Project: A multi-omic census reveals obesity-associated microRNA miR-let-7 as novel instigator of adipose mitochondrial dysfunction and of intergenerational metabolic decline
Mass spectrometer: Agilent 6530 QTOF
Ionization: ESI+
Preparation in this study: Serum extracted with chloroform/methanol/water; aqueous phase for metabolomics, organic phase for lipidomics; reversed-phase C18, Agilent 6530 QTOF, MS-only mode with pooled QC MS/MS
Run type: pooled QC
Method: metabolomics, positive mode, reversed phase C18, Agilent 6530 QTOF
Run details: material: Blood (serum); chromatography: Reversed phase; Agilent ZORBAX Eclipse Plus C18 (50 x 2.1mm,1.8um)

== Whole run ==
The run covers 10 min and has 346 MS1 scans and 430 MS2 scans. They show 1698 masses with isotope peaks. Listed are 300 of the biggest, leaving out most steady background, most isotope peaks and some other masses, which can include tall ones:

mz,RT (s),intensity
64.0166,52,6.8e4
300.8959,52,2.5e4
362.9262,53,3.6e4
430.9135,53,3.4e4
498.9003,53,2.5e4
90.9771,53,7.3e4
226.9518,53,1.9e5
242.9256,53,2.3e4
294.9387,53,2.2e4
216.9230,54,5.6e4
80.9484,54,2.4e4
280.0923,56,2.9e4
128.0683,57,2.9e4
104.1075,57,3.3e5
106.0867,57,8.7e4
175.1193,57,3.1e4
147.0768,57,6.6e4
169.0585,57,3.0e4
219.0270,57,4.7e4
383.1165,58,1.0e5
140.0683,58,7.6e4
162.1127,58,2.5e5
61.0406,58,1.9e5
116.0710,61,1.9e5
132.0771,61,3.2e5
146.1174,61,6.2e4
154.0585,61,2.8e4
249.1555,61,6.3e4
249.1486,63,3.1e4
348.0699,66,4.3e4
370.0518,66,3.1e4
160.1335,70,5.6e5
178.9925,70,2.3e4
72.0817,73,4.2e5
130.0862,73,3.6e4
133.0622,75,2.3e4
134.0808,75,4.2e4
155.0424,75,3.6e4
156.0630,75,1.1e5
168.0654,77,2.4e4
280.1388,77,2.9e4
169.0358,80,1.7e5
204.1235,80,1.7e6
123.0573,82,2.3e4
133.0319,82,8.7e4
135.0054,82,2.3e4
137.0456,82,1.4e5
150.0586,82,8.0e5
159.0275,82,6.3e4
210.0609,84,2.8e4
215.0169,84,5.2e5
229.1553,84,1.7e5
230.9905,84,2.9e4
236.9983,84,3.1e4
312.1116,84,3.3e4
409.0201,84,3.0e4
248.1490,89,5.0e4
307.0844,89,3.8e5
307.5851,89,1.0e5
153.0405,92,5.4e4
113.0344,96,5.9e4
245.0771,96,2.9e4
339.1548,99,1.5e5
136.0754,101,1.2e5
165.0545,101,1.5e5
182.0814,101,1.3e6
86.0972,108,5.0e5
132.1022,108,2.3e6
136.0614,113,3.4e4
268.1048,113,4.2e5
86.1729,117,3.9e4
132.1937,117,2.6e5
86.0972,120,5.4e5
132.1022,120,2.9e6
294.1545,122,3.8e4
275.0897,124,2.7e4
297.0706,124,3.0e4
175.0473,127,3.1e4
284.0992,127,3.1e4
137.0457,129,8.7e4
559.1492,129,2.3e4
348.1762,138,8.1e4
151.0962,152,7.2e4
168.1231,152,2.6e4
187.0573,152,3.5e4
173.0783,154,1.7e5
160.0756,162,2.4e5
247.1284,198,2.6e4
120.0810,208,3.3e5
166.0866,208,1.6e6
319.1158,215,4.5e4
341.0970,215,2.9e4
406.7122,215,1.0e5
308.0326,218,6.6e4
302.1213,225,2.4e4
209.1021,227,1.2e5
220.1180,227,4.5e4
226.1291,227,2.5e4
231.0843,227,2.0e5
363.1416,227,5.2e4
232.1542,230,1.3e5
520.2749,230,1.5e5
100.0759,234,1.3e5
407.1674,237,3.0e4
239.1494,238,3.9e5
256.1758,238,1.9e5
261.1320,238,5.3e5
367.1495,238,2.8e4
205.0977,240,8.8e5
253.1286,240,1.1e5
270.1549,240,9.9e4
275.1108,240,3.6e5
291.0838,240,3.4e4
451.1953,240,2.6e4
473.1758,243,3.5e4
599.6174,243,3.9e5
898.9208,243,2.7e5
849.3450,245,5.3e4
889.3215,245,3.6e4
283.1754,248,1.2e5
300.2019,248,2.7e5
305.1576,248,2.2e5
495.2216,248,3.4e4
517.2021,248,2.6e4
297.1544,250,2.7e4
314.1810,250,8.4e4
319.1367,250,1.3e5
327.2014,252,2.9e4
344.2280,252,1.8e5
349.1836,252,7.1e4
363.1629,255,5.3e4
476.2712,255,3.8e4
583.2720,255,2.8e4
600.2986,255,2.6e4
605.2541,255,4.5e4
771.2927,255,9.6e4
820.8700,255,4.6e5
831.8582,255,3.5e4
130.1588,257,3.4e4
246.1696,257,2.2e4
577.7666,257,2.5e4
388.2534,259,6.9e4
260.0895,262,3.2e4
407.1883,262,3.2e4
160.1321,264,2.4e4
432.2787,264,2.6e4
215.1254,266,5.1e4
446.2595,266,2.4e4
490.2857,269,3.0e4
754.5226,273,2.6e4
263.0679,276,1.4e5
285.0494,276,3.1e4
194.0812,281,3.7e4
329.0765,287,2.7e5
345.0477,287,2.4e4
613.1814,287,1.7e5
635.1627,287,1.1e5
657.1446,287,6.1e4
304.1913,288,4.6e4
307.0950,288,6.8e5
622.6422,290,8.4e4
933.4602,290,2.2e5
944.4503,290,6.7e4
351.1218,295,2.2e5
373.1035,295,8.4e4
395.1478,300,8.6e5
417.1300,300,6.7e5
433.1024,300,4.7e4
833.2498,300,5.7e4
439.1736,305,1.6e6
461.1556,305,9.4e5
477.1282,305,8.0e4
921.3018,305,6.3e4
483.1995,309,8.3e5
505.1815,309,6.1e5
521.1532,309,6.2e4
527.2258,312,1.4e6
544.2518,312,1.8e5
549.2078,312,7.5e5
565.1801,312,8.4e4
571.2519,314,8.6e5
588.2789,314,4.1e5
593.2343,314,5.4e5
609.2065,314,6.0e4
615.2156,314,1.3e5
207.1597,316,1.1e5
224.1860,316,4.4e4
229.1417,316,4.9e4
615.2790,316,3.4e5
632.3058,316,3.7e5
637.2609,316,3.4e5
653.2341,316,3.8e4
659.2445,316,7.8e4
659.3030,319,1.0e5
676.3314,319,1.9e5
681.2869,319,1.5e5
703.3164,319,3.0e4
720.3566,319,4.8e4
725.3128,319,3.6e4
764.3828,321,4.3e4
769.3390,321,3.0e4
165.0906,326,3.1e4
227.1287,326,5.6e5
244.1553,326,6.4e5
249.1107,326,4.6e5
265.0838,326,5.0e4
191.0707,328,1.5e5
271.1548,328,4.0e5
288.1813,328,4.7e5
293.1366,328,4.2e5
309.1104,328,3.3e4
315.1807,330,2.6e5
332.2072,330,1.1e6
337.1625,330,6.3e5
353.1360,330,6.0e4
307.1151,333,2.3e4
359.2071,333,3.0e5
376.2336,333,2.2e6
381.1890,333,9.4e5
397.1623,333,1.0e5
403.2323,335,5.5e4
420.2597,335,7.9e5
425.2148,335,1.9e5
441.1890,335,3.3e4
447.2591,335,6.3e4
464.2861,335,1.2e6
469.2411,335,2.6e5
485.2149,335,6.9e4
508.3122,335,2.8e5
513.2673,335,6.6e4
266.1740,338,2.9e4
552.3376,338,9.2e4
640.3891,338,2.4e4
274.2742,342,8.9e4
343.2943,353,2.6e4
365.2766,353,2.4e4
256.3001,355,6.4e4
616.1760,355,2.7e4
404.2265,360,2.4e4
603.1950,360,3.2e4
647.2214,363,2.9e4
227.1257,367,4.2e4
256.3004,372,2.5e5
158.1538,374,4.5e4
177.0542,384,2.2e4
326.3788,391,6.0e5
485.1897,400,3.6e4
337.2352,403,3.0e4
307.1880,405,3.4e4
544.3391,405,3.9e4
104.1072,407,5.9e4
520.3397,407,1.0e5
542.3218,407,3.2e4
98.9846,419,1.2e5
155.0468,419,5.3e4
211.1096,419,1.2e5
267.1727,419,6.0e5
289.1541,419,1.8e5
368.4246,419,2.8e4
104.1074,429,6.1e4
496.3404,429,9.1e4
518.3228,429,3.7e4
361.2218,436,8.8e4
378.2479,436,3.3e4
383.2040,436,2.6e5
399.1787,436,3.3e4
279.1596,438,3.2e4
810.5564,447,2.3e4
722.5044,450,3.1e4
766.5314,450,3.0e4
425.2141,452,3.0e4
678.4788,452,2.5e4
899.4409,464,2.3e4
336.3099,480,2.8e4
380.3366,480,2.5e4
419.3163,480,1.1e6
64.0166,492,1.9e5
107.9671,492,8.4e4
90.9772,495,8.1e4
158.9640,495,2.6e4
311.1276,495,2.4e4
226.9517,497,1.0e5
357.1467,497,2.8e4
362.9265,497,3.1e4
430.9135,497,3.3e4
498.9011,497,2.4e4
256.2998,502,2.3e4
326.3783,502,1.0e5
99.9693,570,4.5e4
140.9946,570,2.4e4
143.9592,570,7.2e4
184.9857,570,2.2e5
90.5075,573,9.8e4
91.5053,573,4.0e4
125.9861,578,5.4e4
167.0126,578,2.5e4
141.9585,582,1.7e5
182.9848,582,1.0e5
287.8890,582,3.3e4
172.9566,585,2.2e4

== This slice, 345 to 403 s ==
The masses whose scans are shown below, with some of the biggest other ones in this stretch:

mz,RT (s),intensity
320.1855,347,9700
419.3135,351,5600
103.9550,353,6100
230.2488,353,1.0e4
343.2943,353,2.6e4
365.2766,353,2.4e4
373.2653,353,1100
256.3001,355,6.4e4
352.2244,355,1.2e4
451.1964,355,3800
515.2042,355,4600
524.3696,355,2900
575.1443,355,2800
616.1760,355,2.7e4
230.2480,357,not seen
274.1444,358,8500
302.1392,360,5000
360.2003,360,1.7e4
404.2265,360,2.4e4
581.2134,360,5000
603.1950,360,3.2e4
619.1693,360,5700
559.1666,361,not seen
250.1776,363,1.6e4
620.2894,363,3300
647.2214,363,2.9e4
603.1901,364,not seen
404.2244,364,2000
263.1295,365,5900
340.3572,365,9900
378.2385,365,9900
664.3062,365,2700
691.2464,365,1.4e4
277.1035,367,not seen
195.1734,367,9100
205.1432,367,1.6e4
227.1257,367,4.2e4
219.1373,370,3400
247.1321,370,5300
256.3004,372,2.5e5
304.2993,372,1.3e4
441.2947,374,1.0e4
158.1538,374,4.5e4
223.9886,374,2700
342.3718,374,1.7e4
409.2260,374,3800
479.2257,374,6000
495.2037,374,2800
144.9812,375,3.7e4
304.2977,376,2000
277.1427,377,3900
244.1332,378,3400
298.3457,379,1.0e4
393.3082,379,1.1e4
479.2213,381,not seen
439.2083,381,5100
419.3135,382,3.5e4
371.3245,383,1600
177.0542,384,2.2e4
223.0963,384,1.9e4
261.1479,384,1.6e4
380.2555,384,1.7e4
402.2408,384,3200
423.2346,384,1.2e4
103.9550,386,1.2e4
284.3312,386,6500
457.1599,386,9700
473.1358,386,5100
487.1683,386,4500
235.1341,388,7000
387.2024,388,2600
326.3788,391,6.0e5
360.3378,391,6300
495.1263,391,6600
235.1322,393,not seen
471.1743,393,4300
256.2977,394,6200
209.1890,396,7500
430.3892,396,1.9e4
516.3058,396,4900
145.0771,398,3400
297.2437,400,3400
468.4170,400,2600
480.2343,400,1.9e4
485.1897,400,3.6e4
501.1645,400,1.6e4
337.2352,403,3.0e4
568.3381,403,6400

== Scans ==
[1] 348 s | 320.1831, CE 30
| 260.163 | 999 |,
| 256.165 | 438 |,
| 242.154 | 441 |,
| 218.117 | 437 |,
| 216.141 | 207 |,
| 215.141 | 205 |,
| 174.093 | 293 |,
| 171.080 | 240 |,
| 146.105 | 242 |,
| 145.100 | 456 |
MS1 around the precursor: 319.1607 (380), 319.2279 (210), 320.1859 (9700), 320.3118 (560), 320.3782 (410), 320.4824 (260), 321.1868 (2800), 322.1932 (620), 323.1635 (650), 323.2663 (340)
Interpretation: Ion formula probably C18H26NO4+.
Annotated peaks:
171.080 C12H11O+
218.117 C13H16NO2+
242.154 C16H20NO+ loss of C2H6O3
260.163 C16H22NO2+ loss of C2H4O2

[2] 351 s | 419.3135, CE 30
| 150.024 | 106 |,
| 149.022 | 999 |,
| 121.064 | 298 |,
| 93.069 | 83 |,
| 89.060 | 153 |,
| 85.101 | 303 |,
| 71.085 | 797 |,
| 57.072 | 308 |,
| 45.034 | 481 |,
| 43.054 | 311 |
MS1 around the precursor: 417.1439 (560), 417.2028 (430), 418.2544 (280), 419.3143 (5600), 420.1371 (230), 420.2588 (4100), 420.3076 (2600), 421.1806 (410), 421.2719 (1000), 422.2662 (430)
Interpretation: [M+H]+ of C26H42O4; a weak lead is Diisononyl phthalate, CC(C)CCCCCCOC(=O)c1ccccc1C(=O)OCCCCCCC(C)C or something close to it.
Annotated peaks:
43.054 C3H7+
45.034 C2H5O+
71.085 C5H11+
85.101 C6H13+
93.069 C7H9+
121.064 C8H9O+
149.022 C8H5O3+

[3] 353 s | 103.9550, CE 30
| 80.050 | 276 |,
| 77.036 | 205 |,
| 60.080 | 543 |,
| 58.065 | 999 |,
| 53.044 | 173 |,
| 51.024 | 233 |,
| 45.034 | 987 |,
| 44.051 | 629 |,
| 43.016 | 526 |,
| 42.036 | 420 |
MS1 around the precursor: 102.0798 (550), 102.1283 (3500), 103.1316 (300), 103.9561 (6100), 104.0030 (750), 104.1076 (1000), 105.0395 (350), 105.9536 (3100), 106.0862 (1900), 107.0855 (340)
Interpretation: No formula scored well. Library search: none.

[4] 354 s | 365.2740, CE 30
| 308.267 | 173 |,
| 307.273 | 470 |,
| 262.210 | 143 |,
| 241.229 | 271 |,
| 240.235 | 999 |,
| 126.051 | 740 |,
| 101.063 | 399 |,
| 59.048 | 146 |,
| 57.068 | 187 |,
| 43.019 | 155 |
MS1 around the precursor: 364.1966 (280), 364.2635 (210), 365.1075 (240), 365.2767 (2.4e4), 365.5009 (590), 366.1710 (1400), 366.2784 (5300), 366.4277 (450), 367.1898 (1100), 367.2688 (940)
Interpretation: Composition C19H38N2NaO3+; not identified further. Another ion of the same compound would help confirm this. Some main peaks are unassigned, so the spectrum may be mixed.

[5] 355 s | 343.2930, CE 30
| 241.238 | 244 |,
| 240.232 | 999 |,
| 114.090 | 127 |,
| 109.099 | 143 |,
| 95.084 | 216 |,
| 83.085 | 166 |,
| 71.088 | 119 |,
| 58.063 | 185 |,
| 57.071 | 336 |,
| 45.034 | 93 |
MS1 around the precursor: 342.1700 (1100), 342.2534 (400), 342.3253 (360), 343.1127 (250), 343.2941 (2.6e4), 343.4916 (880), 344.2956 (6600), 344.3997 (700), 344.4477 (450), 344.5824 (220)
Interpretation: Composition C19H39N2O3+; not identified further.
Annotated peaks:
45.034 C2H5O+
83.085 C6H11+
95.084 C7H11+
240.232 C15H30NO+

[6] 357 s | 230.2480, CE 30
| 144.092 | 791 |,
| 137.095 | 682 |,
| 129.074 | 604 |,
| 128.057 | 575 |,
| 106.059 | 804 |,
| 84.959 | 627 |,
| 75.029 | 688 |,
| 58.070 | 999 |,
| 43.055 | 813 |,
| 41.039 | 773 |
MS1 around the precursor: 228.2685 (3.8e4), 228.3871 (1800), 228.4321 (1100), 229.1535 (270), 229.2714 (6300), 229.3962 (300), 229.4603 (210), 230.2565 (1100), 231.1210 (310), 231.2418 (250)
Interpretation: Small ions: 43.055 C3H7+. No formula scored well. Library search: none.

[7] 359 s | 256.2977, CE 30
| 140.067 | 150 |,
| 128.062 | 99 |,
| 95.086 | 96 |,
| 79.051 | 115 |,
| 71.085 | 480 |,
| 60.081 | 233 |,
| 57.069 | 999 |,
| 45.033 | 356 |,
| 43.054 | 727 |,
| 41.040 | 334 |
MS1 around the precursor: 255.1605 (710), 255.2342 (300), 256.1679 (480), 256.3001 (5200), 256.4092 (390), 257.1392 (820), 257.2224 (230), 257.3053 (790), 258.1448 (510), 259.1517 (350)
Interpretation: Composition C17H38N+; not identified further.
Annotated peaks:
41.040 C3H5+
43.054 C3H7+
57.069 C4H9+
60.081 C3H10N+
71.085 C5H11+

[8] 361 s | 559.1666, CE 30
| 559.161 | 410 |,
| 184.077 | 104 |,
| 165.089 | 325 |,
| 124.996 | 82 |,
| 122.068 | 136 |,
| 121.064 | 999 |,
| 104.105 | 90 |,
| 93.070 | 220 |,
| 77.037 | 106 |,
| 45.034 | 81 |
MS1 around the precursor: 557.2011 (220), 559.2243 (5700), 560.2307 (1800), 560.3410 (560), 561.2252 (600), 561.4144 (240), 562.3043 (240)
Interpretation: Small ions: 93.070 C7H9+, 45.034 C2H5O+. No formula scored well. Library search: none.

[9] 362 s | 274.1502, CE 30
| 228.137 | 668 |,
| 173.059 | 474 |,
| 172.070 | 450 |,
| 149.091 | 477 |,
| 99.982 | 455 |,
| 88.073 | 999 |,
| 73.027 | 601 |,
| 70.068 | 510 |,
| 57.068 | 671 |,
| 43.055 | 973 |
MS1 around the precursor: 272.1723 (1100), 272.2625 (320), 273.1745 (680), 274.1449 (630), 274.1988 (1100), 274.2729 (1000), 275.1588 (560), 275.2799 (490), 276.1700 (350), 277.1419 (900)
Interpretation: Small ions: 73.027 C3H5O2+, 43.055 C3H7+. No formula scored well. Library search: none.

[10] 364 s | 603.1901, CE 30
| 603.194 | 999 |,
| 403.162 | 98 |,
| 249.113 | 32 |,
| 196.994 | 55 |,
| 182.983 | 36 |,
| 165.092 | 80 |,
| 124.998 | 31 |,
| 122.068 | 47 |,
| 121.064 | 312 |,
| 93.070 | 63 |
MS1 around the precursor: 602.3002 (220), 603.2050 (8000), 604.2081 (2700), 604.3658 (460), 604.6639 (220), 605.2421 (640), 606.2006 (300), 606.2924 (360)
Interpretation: Small ions: 93.070 C7H9+. No formula scored well. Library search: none.

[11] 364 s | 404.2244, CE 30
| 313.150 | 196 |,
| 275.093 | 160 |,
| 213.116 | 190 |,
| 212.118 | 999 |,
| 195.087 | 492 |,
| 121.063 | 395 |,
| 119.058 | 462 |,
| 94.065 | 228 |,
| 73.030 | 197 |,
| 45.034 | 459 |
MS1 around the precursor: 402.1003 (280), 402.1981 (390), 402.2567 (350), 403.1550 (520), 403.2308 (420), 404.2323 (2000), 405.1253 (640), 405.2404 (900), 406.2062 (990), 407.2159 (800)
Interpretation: Small ions: 94.065 C6H8N+, 45.034 C2H5O+. No formula scored well. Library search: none.

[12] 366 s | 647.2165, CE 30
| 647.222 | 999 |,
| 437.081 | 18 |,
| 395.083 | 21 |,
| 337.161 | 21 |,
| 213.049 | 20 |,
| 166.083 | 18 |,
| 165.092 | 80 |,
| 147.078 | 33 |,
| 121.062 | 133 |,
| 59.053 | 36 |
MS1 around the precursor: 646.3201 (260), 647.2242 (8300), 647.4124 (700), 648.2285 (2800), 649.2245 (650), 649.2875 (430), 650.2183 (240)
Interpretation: Small ions: 165.092 C10H13O2+. No formula scored well. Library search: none.

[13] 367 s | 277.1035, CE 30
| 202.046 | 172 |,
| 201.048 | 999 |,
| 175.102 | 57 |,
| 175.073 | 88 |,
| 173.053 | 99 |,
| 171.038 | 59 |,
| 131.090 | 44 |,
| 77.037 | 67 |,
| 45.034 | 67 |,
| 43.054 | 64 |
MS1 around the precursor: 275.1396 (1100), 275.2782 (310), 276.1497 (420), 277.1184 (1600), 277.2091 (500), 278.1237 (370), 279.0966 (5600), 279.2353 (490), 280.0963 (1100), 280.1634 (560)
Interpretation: Small ions: 45.034 C2H5O+, 43.054 C3H7+. No formula scored well. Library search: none.

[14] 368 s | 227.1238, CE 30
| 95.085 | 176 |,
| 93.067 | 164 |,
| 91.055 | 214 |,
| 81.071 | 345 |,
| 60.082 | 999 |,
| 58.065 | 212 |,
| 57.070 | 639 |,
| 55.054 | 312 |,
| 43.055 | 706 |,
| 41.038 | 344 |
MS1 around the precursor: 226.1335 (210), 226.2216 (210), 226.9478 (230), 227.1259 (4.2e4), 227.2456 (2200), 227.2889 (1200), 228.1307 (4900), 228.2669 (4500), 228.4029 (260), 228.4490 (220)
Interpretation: Ion formula probably C10H20NaO4+. Another ion of the same compound would help confirm this.
Annotated peaks:
41.038 C3H5+
43.055 C3H7+
55.054 C4H7+
57.070 C4H9+
81.071 C6H9+
91.055 C7H7+
95.085 C7H11+

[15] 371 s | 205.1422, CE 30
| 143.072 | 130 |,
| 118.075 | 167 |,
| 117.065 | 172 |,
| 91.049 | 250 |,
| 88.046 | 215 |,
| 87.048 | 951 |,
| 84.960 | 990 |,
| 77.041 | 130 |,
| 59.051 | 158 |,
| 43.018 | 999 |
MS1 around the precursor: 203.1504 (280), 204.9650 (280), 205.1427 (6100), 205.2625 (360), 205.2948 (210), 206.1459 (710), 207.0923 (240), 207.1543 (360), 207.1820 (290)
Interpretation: Ion formula probably C10H21O4+. Some main peaks are unassigned, so the spectrum may be mixed.

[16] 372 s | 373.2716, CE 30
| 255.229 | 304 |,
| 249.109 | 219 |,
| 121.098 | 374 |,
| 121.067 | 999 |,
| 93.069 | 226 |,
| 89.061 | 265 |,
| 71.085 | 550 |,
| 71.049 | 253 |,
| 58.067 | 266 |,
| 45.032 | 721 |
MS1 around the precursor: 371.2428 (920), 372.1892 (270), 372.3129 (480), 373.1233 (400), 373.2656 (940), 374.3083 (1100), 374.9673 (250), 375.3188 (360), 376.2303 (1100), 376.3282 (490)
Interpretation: Ion formula probably C24H37O3+. Some main peaks are unassigned, so the spectrum may be mixed.

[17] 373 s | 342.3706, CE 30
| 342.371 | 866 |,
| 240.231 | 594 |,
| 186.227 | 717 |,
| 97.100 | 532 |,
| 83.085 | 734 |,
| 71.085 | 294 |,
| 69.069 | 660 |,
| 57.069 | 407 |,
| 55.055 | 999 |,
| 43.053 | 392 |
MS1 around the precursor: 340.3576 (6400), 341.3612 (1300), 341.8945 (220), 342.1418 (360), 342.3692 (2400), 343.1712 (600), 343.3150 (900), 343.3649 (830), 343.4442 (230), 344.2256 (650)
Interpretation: Small ions: 83.085 C6H11+, 71.085 C5H11+, 69.069 C5H9+, 57.069 C4H9+, 55.055 C4H7+. No formula scored well. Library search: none.

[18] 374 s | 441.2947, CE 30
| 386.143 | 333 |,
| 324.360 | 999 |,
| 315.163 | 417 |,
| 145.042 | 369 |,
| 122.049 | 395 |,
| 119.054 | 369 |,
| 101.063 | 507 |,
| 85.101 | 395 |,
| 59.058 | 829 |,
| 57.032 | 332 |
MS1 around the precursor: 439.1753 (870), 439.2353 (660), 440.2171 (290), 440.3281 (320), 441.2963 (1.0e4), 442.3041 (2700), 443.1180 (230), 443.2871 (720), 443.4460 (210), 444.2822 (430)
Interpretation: Ion formula probably C26H42NaO4+. Another ion of the same compound would help confirm this. Some main peaks are unassigned, so the spectrum may be mixed.

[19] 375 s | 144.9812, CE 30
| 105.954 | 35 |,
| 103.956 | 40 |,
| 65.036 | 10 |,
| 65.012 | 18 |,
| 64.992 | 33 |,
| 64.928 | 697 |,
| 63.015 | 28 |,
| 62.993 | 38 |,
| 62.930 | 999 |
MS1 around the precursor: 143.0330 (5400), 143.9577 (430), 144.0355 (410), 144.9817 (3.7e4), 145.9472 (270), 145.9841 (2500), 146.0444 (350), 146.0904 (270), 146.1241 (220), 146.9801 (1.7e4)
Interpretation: Likely inorganic or metal-containing ion.

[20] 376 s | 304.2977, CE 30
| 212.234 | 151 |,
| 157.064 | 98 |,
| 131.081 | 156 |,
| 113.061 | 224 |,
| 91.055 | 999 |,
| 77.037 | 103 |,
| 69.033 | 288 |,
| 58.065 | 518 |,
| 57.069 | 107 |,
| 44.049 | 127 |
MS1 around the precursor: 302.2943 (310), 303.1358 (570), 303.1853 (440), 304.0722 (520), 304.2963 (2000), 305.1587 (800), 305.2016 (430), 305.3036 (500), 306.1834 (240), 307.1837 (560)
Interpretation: [M]+ of C21H38N; a weak lead is Benzododecinium, CCCCCCCCCCCC[N+](C)(C)Cc1ccccc1 or something close to it. Class: Benzene and substituted derivatives.
Annotated peaks:
44.049 C2H6N+
57.069 C4H9+
58.065 C3H8N+
91.055 C7H7+

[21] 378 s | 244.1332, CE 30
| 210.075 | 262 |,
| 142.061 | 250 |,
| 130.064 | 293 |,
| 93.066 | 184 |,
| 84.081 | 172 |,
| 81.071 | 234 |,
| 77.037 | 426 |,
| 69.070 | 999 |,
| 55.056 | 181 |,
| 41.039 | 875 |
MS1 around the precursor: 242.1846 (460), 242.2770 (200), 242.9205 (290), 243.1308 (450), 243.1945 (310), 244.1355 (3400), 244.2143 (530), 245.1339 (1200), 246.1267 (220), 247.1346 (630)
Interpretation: Small ions: 84.081 C5H10N+, 81.071 C6H9+, 69.070 C5H9+, 41.039 C3H5+. Possible markers: 84.081 (lysine or pipecolate immonium). No formula scored well. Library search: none.

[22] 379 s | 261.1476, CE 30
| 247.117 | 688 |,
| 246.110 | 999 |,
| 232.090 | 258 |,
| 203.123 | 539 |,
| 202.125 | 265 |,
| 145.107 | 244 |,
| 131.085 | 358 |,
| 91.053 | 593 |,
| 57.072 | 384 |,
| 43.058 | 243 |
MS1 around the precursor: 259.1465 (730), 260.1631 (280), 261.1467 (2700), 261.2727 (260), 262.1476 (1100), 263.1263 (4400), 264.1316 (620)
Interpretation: Ion formula probably C16H21O3+. The call may need more than this one scan. Some main peaks are unassigned, so the spectrum may be mixed.

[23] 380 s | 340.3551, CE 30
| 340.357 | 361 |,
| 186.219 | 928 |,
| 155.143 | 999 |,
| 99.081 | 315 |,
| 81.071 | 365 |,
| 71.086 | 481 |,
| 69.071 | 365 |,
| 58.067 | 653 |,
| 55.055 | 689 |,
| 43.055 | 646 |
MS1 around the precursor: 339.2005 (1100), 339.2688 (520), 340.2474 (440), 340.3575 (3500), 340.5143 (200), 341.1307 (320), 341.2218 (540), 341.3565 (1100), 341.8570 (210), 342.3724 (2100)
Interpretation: Ion formula probably C22H46NO+. The call may need more than this one scan.
Candidates for C22H45NO [M+H]+, with the chance of each:
0.07 Docosanamide, CCCCCCCCCCCCCCCCCCCCCC(N)=O
0.05 4-octadecylmorpholine, CCCCCCCCCCCCCCCCCCN1CCOCC1
0.88 something else
Annotated peaks:
43.055 C3H7+
55.055 C4H7+
69.071 C5H9+
71.086 C5H11+
81.071 C6H9+
99.081 C6H11O+
155.143 C10H19O+
340.357 C22H46NO+ (precursor)

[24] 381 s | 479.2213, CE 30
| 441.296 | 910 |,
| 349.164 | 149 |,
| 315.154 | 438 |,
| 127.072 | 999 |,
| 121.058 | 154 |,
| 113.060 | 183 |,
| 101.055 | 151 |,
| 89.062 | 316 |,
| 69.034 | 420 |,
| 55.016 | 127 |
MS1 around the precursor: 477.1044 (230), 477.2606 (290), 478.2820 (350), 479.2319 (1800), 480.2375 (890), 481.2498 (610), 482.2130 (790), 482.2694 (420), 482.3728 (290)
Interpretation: Small ions: 113.060 C6H9O2+, 69.034 C4H5O+. No formula scored well. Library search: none.

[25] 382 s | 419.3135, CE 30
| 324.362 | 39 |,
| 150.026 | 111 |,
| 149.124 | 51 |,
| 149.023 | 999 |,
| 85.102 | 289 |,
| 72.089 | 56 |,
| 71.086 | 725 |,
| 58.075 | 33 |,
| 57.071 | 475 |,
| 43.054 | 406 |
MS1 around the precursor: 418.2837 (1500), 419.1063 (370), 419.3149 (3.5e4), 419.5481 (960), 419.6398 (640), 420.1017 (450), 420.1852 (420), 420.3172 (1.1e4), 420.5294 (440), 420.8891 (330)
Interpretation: [M+H]+ of C26H42O4; a weak lead is Diisononyl phthalate, CC(C)CCCCCCOC(=O)c1ccccc1C(=O)OCCCCCCC(C)C or something close to it.
Annotated peaks:
43.054 C3H7+
57.071 C4H9+
71.086 C5H11+
85.102 C6H13+
149.023 C8H5O3+

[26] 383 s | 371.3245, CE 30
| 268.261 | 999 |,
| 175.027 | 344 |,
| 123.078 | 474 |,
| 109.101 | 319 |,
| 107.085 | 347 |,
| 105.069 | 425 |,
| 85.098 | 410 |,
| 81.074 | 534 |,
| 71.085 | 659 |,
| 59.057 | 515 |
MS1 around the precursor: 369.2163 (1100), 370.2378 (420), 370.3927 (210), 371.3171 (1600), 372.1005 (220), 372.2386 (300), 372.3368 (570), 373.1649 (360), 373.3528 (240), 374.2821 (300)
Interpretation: Ion formula probably C21H43N2O3+. A better scan would help confirm this.

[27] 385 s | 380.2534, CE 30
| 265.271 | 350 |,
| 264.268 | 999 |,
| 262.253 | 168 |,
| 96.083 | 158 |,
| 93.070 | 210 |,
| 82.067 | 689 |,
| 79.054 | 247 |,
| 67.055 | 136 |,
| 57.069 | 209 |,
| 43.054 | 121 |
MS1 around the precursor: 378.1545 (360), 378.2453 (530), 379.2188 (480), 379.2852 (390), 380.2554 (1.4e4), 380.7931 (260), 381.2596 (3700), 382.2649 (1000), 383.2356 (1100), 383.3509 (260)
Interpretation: Composition C18H39NO5P+; not identified further.

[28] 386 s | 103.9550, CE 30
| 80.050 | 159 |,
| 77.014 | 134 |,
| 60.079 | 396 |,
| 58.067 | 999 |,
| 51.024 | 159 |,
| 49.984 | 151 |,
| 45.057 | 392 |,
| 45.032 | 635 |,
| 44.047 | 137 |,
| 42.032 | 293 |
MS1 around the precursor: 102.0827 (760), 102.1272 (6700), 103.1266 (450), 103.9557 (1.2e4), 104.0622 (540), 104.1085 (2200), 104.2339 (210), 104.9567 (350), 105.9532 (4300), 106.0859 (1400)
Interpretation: No formula scored well. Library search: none.

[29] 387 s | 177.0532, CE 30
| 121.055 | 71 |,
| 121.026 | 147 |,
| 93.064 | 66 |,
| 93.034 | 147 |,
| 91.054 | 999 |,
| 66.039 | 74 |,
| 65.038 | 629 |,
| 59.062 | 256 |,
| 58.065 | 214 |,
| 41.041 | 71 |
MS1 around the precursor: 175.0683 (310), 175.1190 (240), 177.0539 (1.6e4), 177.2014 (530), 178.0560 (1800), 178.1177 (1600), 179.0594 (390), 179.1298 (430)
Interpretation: Ion formula probably C10H9O3+.
Annotated peaks:
65.038 C5H5+
91.054 C7H7+ loss of C3H2O3
93.034 C6H5O+ loss of C4H4O2

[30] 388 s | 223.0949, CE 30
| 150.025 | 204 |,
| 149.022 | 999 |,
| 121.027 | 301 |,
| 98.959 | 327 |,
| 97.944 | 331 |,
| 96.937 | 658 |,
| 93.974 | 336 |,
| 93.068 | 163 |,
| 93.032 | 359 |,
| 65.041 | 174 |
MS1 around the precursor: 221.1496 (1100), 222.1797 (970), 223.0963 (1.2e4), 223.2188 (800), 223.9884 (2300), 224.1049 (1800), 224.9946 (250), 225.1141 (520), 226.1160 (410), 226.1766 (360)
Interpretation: Ion C12H15O4+, likely [M+H]+ of C12H14O4; structure open. Some main peaks are unassigned, so the spectrum may be mixed.

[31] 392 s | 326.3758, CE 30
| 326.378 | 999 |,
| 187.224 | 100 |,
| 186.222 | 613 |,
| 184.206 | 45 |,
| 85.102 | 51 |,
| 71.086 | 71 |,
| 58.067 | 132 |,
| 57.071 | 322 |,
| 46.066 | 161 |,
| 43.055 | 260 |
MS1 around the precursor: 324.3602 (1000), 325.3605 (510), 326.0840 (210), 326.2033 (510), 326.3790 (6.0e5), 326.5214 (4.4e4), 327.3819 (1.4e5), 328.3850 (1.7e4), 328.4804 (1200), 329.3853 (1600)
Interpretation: Composition C22H48N+; not identified further.
Annotated peaks:
43.055 C3H7+
46.066 C2H8N+
57.071 C4H9+
71.086 C5H11+
85.102 C6H13+
184.206 C12H26N+
186.222 C12H28N+
326.378 C22H48N+ (precursor)

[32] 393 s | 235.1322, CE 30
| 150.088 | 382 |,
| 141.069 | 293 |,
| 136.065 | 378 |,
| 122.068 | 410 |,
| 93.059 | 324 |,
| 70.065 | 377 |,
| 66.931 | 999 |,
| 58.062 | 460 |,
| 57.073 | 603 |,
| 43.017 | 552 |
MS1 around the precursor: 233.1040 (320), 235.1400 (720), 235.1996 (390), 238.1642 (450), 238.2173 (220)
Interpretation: Small ions: 70.065 C4H8N+, 43.017 C2H3O+. Possible markers: 70.065 (proline immonium). No formula scored well. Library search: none.

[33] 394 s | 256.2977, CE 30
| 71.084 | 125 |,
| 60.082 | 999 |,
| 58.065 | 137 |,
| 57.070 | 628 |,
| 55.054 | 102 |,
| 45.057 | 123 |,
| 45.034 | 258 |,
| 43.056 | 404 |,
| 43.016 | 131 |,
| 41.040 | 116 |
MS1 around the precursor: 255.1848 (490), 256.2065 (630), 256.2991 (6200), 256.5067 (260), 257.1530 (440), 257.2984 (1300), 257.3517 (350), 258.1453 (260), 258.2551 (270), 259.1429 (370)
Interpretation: Small ions: 71.084 C5H11+, 55.054 C4H7+, 45.034 C2H5O+. No formula scored well. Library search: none.

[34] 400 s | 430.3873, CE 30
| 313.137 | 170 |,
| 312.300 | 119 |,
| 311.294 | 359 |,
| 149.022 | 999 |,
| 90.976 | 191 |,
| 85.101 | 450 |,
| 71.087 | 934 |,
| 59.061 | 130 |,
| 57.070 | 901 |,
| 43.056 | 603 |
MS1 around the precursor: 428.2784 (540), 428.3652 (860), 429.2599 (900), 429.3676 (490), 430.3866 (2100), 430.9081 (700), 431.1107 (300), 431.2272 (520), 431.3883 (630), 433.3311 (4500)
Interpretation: Small ions: 85.101 C6H13+, 59.061 C2H7N2+, 57.070 C4H9+. No formula scored well. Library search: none.

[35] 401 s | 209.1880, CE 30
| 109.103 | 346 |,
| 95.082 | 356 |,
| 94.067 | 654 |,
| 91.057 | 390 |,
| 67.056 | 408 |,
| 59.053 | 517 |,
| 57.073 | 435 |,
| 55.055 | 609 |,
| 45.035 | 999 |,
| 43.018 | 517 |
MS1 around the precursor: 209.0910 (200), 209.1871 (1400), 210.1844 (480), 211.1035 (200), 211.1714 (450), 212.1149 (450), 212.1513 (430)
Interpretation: No formula scored well. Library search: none.

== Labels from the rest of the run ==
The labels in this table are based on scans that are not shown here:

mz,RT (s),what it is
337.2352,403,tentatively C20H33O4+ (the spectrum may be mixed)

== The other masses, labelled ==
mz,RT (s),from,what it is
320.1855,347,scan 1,tentatively C18H26NO4+
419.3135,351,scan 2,"tentatively Diisononyl phthalate or an isomer, C26H42O4 [M+H]+, usually a lab contaminant"
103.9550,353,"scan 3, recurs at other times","unknown (perhaps background, or a peak's tail)"
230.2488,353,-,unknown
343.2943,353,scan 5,C19H39N2O3+
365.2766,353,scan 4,probably C19H38N2NaO3+ (the spectrum may be mixed)
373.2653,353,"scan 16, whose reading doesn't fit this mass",unknown
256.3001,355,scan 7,C17H38N+
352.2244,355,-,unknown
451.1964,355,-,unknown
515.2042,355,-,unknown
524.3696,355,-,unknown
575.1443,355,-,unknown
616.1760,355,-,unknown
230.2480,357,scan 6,unknown
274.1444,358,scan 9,unknown
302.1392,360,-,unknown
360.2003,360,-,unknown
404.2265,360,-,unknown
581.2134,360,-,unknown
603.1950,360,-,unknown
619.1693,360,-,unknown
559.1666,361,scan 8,unknown
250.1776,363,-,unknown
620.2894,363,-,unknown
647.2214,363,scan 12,unknown
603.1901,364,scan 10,unknown
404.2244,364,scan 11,unknown
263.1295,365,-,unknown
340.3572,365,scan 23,tentatively C22H46NO+
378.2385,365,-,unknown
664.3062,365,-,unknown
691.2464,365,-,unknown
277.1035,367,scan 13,unknown
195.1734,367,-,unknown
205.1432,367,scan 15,tentatively C10H21O4+ (the spectrum may be mixed)
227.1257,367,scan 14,tentatively C10H20NaO4+
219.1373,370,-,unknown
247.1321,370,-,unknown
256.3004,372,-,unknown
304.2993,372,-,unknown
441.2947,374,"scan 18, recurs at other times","tentatively C26H42NaO4+ (the spectrum may be mixed) (perhaps background, or a peak's tail)"
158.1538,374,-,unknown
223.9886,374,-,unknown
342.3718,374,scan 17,unknown
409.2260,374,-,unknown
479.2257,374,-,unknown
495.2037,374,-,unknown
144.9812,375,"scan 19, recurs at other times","probably an inorganic or metal-containing ion (perhaps background, or a peak's tail)"
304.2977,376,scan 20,"tentatively Benzododecinium or an isomer, C21H38N [M]+, usually a lab contaminant"
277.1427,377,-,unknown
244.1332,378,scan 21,unknown
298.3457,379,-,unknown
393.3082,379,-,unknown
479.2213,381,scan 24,unknown
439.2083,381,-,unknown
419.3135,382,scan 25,"tentatively Diisononyl phthalate or an isomer, C26H42O4 [M+H]+, usually a lab contaminant"
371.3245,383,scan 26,tentatively C21H43N2O3+
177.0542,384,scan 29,tentatively C10H9O3+
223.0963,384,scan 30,probably C12H14O4 [M+H]+ (the spectrum may be mixed)
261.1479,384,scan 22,tentatively C16H21O3+ (the spectrum may be mixed)
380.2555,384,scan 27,probably C18H39NO5P+
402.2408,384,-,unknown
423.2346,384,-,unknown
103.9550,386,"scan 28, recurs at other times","unknown (perhaps background, or a peak's tail)"
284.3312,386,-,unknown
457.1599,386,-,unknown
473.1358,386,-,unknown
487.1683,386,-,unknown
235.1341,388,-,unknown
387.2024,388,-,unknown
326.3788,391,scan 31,C22H48N+
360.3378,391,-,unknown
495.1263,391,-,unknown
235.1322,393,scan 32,unknown
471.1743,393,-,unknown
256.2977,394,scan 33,unknown
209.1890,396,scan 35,unknown
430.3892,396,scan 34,unknown
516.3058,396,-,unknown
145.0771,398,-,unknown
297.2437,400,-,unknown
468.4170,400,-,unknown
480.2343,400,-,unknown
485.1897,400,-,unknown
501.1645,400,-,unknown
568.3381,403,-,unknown